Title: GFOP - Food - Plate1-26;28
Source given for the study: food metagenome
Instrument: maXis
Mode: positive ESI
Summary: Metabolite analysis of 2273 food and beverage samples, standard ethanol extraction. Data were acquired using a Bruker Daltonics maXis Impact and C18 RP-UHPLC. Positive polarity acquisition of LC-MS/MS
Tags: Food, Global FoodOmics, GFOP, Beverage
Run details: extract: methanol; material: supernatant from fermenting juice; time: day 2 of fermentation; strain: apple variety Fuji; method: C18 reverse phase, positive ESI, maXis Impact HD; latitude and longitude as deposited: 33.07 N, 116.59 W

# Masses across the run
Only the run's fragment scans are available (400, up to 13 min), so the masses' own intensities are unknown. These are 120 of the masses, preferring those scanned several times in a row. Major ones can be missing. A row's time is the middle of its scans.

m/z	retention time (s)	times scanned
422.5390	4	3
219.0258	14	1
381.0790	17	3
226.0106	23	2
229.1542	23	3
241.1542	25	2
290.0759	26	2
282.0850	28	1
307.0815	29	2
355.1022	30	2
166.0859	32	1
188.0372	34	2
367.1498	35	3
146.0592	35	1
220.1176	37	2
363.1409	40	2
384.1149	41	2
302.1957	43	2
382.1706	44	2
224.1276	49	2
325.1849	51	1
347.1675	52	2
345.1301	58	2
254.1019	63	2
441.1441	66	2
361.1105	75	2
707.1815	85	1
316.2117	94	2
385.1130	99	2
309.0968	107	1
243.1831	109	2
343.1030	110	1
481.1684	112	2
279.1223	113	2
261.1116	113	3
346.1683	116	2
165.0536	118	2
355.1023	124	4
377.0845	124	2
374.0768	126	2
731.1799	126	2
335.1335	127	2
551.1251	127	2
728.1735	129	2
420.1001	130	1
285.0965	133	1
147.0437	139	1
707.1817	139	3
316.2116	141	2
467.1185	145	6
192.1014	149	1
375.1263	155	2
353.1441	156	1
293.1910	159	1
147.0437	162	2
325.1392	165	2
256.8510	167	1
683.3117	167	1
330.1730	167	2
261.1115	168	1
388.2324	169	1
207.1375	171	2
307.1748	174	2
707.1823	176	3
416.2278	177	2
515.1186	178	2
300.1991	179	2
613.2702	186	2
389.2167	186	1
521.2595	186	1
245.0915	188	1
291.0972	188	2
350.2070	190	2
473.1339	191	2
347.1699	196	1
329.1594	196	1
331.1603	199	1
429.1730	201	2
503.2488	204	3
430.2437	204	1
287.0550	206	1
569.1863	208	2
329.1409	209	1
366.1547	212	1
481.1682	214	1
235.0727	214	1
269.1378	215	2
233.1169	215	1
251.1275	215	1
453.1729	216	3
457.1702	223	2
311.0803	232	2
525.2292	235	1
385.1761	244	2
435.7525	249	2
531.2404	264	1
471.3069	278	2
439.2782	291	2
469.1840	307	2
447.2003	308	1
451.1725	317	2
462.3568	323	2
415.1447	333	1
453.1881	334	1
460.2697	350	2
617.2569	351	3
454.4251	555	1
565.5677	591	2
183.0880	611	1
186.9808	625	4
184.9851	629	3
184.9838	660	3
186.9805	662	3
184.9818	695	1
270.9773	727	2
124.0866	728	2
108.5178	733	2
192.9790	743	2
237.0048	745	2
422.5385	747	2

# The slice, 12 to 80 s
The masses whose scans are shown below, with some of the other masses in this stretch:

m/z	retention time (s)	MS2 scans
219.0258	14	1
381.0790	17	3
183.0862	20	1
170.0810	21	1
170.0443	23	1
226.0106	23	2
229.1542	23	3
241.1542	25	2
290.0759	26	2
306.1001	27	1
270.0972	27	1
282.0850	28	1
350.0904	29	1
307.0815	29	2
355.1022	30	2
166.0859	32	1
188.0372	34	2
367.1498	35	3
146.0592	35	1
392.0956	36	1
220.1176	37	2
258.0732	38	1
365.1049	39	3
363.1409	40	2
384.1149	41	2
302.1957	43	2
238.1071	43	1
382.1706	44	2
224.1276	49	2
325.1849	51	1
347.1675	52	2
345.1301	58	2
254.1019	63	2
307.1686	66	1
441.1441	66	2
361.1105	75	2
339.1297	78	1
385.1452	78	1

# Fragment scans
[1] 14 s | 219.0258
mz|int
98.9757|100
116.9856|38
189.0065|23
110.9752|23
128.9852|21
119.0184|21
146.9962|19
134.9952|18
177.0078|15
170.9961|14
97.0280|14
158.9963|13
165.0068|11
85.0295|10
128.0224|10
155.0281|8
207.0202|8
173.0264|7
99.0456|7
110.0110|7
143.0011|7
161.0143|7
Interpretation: Probably not a sample metabolite as such: calcium adduct ion, CaC3H12N2O5Na+.

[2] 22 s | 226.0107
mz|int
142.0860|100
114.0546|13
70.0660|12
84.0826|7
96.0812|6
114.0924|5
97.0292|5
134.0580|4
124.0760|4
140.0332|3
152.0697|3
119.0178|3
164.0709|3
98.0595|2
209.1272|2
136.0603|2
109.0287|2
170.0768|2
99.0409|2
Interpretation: Fragments with one fitting formula: 114.0546 C5H8NO2+. Formula: undetermined. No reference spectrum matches.

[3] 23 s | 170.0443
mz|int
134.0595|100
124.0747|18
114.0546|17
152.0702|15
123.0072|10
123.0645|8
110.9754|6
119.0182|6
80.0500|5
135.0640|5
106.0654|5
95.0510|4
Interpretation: Fragments with one fitting formula: 114.0546 C5H8NO2+, 80.0500 C5H6N+. Formula: undetermined. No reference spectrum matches.

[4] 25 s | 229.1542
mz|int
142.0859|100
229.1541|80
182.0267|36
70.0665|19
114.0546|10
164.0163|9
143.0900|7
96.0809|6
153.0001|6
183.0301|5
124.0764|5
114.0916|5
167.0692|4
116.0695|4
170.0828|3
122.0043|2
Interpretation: Tentatively Tmap, CC(C(=O)N1CCCC1C(=O)[O-])[N+](C)(C)C (C11H21N2O3, [M]+). This scan alone may not settle the call.
Chance of each structure for C11H20N2O3 [M]+:
Tmap, CC(C(=O)N1CCCC1C(=O)[O-])[N+](C)(C)C 0.63
something else 0.37

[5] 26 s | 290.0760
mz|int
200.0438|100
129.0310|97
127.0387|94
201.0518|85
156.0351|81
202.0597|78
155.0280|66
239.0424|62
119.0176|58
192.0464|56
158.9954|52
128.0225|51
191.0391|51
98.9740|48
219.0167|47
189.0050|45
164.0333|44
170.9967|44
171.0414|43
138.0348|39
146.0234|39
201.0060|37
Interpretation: Losses from the precursor: C6H10O5 to 128.0225. Fragments with one fitting formula: 127.0387 C6H7O3+. Formula: undetermined. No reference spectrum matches.

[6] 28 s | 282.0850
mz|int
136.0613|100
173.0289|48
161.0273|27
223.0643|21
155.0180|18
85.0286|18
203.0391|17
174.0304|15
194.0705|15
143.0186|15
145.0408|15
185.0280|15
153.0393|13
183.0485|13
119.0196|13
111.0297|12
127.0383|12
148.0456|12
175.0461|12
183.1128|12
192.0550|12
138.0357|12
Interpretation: Fragments with one fitting formula: 85.0286 C4H5O2+. Formula: undetermined. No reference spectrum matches.

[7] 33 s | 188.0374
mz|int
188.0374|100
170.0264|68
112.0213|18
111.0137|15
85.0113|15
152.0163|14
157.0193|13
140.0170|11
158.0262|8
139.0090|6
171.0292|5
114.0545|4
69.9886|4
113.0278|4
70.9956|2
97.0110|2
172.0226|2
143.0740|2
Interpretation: Peaks explained: 170.0264 C7H8NO2S+, 152.0163 C7H6NOS+, 112.0213 C5H6NS+, 85.0113 C4H5S+. Ion C7H10NO3S+, likely [M+H]+ of C7H9NO3S; structure open.
Chance of each structure for C7H9NO3S [M+H]+:
5-(2-hydroxyethyl)-4-methyl-1,3-thiazole-2-carboxylic acid, Cc1nc(C(=O)O)sc1CCO 0.18
Nc1sc(CCO)cc1C(=O)O (in silico) 0.03
something else 0.79

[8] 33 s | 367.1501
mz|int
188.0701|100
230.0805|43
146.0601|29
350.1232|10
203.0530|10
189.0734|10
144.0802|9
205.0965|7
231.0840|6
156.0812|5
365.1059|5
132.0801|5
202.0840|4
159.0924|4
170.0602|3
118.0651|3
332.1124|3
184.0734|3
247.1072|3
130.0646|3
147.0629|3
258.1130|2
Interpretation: Peaks explained: 230.0805 C13H12NO3+, 188.0701 C11H10NO2+, 146.0601 C9H8NO+. Ion C17H23N2O7+, likely [M+H]+ of C17H22N2O7; structure open.
Chance of each structure for C17H22N2O7 [M+H]+:
Tryptophan 2-C-mannoside, NC(Cc1c(C2OC(CO)C(O)C(O)C2O)[nH]c2ccccc12)C(=O)O 0.29
1-beta-D-Glucopyranosyl-L-tryptophan, NC(Cc1cn(C2OC(CO)C(O)C(O)C2O)c2ccccc12)C(=O)O 0.09
NC(Cc1c[nH]c2ccccc12)C(=O)OC1C(O)OC(CO)C(O)C1O 0.04
something else 0.58

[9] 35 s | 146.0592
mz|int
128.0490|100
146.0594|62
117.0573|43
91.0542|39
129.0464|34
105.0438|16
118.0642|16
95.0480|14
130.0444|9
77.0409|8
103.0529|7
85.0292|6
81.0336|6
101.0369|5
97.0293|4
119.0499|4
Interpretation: Ion formula C9H8NO+; adduct and structure open. May be an in-source fragment.

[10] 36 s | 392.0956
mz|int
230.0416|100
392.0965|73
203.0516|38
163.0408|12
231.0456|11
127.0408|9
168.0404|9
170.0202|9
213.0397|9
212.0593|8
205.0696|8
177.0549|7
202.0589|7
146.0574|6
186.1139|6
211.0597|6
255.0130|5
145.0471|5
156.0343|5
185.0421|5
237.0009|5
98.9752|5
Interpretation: Losses from the precursor: C6H10O5 to 230.0416. Formula: undetermined. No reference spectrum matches.

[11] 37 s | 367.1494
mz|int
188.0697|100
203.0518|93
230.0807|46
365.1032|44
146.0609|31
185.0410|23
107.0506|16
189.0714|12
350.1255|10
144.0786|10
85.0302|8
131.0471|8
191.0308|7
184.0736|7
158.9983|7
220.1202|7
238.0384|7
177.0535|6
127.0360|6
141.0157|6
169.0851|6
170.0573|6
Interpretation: Ion formula C17H23N2O7+; adduct and structure open. This scan alone may not settle the call.

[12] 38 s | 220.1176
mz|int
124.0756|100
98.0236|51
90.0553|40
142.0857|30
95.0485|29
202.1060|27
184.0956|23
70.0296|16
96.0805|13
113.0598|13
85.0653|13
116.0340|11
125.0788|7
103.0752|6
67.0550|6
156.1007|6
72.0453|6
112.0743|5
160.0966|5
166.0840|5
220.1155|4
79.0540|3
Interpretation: C9H17NO5, [M+H]+: pantothenic acid or an isomer (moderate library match). CC(C)(CO)C(O)C(=O)NCCC(=O)O

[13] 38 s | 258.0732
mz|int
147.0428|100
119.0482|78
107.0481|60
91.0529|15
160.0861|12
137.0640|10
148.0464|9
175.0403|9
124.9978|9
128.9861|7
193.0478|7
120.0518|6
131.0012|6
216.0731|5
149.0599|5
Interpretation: Comes out with scan 12, and together they fit one molecule, C9H17NO5, as [M+H]+ there and [M+K]+ here. From this scan alone: Ion formula C12H13NNaO4+; adduct and structure open. Another ion of the same compound would help confirm this.

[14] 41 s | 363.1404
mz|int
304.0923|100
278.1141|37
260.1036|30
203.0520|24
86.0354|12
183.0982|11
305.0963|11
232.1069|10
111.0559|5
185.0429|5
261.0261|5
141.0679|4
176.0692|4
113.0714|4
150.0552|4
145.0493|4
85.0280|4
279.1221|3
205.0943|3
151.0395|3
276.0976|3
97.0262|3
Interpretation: Formula: undetermined. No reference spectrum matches.

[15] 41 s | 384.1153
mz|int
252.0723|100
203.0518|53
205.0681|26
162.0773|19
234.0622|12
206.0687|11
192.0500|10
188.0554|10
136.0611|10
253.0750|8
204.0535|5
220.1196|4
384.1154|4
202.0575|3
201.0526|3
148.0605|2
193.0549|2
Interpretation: Losses from the precursor: C5H8O4 to 252.0723. Likely S-N6-succinyladenosine, O=C(O)CC(Nc1ncnc2c1ncn2C1OC(CO)C(O)C1O)C(=O)O (C14H17N5O8, [M+H]+).
Chance of each structure for C14H17N5O8 [M+H]+:
S-N6-succinyladenosine, O=C(O)CC(Nc1ncnc2c1ncn2C1OC(CO)C(O)C1O)C(=O)O 0.73
something else 0.27

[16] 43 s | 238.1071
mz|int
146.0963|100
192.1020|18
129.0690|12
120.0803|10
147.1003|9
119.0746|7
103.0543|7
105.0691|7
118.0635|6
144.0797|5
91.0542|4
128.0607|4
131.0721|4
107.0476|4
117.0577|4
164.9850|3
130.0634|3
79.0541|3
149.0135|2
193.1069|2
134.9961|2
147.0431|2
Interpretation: Losses from the precursor: CH2O2 to 192.1020. Assigned product ions: 192.1020 C11H14NO2+, 146.0963 C10H12N+, 129.0690 C10H9+, 120.0803 C8H10N+, 105.0691 C8H9+, 103.0543 C8H7+. Tentatively 1-carboxyethylphenylalanine, CC(NC(Cc1ccccc1)C(=O)O)C(=O)O or a related isomer (C12H15NO4, [M+H]+).
Chance of each structure for C12H15NO4 [M+H]+:
1-carboxyethylphenylalanine, CC(NC(Cc1ccccc1)C(=O)O)C(=O)O 0.27
something else 0.73

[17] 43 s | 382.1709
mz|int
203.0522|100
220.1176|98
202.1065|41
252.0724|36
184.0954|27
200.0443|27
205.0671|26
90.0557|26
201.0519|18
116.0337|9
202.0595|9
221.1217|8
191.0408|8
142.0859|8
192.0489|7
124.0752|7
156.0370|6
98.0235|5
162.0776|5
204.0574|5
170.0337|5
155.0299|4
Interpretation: Losses from the precursor: C6H10O5 to 220.1176, C6H12O6 to 202.1065. Fragments: 220.1176 C9H18NO5+, 202.1065 C9H16NO4+, 90.0557 C3H8NO2+. Ion formula C15H28NO10+; adduct and structure open.

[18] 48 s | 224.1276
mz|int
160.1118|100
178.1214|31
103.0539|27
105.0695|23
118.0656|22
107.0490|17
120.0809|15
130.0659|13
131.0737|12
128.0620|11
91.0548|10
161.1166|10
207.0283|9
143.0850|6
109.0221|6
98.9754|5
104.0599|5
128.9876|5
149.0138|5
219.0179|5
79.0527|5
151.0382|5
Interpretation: Assigned product ions: 178.1214 C11H16NO+, 160.1118 C11H14N+, 103.0539 C8H7+. Ion formula C12H18NO3+; adduct and structure open.

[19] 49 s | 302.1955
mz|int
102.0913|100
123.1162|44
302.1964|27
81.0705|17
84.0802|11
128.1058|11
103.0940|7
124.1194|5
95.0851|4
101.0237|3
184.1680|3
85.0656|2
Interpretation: Assigned ions: 123.1162 C9H15+, 102.0913 C5H12NO+, 84.0802 C5H10N+, 81.0705 C6H9+. Tentatively CC1(C)CC(OC(=O)CCC(=O)O)CC(C)(C)N1CCO (C15H27NO5, [M+H]+).
Chance of each structure for C15H27NO5 [M+H]+:
CC1(C)CC(OC(=O)CCC(=O)O)CC(C)(C)N1CCO 0.65
CC1(C)CC(O)CC(C)(C)N1CCOC(=O)CCC(=O)O 0.05
CCON1C(C)(C)CC(OC(=O)CCC(=O)O)CC1(C)C 0.04
CC(O)N1C(C)(C)CC(OC(=O)CCC(=O)O)CC1(C)C 0.03
something else 0.23

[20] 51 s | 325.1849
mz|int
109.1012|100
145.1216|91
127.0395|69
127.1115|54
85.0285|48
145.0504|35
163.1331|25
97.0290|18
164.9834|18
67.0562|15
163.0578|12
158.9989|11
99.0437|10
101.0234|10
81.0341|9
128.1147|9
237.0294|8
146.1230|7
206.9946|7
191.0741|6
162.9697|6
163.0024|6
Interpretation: Peaks explained: 145.1216 C8H17O2+, 109.1012 C8H13+. Ion formula C14H29O8+; adduct and structure open.
Chance of each structure for C14H28O8 [M+H]+:
CC(CO)C(CCO)CCOC1OC(CO)C(O)C(O)C1O 0.10
CC(O)C(CCOC1OC(CO)C(O)C(O)C1O)C(C)(C)O 0.05
something else 0.85

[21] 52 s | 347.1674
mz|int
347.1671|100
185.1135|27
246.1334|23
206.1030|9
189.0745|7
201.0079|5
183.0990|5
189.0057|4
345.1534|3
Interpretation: Losses from the precursor: C6H10O5 to 185.1135. Ion formula C14H28NaO8+; adduct and structure open. This scan alone may not settle the call.

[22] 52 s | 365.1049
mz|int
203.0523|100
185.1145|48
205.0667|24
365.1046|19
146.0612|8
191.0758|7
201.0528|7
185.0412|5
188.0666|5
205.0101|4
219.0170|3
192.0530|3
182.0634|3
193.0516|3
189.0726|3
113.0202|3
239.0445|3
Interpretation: Losses from the precursor: C6H10O5 to 203.0523. Assigned product ions: 203.0523 C6H12NaO6+, 185.1145 C8H18NaO3+, 185.0412 C6H10NaO5+. Ion C12H22NaO11+, likely [M+Na]+ of C12H22O11; structure open.

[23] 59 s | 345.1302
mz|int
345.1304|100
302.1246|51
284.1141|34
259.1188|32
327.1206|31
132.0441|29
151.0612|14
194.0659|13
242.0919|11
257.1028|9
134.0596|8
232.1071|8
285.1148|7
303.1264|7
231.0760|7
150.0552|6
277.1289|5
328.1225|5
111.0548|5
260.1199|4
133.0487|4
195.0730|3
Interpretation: Losses from the precursor: H2O to 327.1206, HNCO to 302.1246. Candidate ion formulas, none certain: C15H17N6O4+, score 0.60. Top candidate: [M+H]+ of C15H16N6O4. Under C15H17N6O4+: assigned ions: 302.1246 C14H16N5O3+, 284.1141 C14H14N5O2+. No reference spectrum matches.

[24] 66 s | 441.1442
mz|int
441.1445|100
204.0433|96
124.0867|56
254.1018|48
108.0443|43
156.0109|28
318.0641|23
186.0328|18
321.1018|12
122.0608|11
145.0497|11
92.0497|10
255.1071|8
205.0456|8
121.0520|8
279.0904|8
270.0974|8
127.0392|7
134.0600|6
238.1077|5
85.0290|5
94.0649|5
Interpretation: Assigned product ions: 254.1018 C12H16NO5+, 156.0109 C6H6NO2S+, 124.0867 C6H10N3+, 108.0443 C6H6NO+. Likely Cc1cc(C)nc(NS(=O)(=O)c2ccc(NC3OC(CO)C(O)C(O)C3O)cc2)n1 (C18H24N4O7S, [M+H]+). Class: Benzene and substituted derivatives.
Chance of each structure for C18H24N4O7S [M+H]+:
Cc1cc(C)nc(NS(=O)(=O)c2ccc(NC3OC(CO)C(O)C(O)C3O)cc2)n1 0.77
something else 0.23

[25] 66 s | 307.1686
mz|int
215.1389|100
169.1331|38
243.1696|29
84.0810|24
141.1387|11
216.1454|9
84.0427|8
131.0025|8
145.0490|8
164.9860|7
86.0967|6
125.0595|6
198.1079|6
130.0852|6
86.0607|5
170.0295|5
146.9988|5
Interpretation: Candidate ion formulas, none certain: C13H27N2O4S+, score 0.65. Top candidate: [M+H]+ of C13H26N2O4S. Under C13H27N2O4S+: fragment formulas: 243.1696 C12H23N2O3+, 215.1389 C10H19N2O3+, 169.1331 C9H17N2O+. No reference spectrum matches.

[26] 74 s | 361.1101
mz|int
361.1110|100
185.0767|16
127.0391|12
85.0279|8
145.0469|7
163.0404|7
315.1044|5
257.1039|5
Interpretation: Losses from the precursor: CH2O2 to 315.1044. Ion C13H22NaO10+, likely [M+Na]+ of C13H22O10; structure open. Another ion of the same compound would help confirm this.

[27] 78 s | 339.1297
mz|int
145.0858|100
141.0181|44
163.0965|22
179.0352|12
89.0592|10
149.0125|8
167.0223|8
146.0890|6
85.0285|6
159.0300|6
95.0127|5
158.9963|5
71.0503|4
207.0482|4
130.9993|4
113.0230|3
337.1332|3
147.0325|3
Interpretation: Elutes with scan 26, and the two masses fit one molecule, C13H22O10, as [M+Na]+ there and [M+H]+ here. The ion is then C13H23O10+.

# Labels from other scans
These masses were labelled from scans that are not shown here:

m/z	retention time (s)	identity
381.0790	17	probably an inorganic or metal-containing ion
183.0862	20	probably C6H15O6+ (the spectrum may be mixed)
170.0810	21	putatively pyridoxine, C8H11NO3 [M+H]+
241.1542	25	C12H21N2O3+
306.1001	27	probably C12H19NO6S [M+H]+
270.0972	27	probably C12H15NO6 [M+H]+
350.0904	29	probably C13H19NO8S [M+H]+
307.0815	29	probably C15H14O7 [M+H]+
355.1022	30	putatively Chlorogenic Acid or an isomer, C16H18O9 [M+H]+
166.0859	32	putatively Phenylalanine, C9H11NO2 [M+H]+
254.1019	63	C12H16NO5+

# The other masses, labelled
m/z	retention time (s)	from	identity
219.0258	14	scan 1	probably a calcium adduct ion
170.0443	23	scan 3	unknown
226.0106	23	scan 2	unknown
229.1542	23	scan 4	tentatively Tmap, C11H21N2O3 [M]+
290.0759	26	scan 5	unknown
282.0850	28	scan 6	unknown
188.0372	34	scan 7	probably C7H9NO3S [M+H]+
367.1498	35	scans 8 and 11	probably C17H22N2O7 [M+H]+
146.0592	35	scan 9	probably C9H8NO+
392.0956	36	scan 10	unknown
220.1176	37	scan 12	tentatively pantothenic acid or an isomer, C9H17NO5 [M+H]+
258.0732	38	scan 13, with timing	probably C12H13NNaO4+, though it may just be [M+K]+ of the molecule that gives 220.1176 (tentatively pantothenic acid or an isomer)
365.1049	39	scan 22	probably C12H22O11 [M+Na]+
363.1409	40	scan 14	unknown
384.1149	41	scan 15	likely S-N6-succinyladenosine, C14H17N5O8 [M+H]+
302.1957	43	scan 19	tentatively CC1(C)CC(OC(=O)CCC(=O)O)CC(C)(C)N1CCO, C15H27NO5 [M+H]+, usually a lab contaminant
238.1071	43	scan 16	tentatively 1-carboxyethylphenylalanine or an isomer, C12H15NO4 [M+H]+
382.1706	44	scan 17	probably C15H28NO10+
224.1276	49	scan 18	C12H18NO3+
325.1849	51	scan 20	C14H29O8+
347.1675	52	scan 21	probably C14H28NaO8+
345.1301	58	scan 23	unknown
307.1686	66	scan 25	unknown
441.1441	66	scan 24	likely Cc1cc(C)nc(NS(=O)(=O)c2ccc(NC3OC(CO)C(O)C(O)C3O)cc2)n1, C18H24N4O7S [M+H]+
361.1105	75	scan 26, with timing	probably [M+Na]+ of the molecule that gives 339.1297 (C13H22O10)
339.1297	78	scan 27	probably C13H22O10 [M+H]+
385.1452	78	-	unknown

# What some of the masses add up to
- At 78 s, 2 masses probably come from one molecule, C13H22O10: 339.1297 [M+H]+ and 361.1105 [M+Na]+.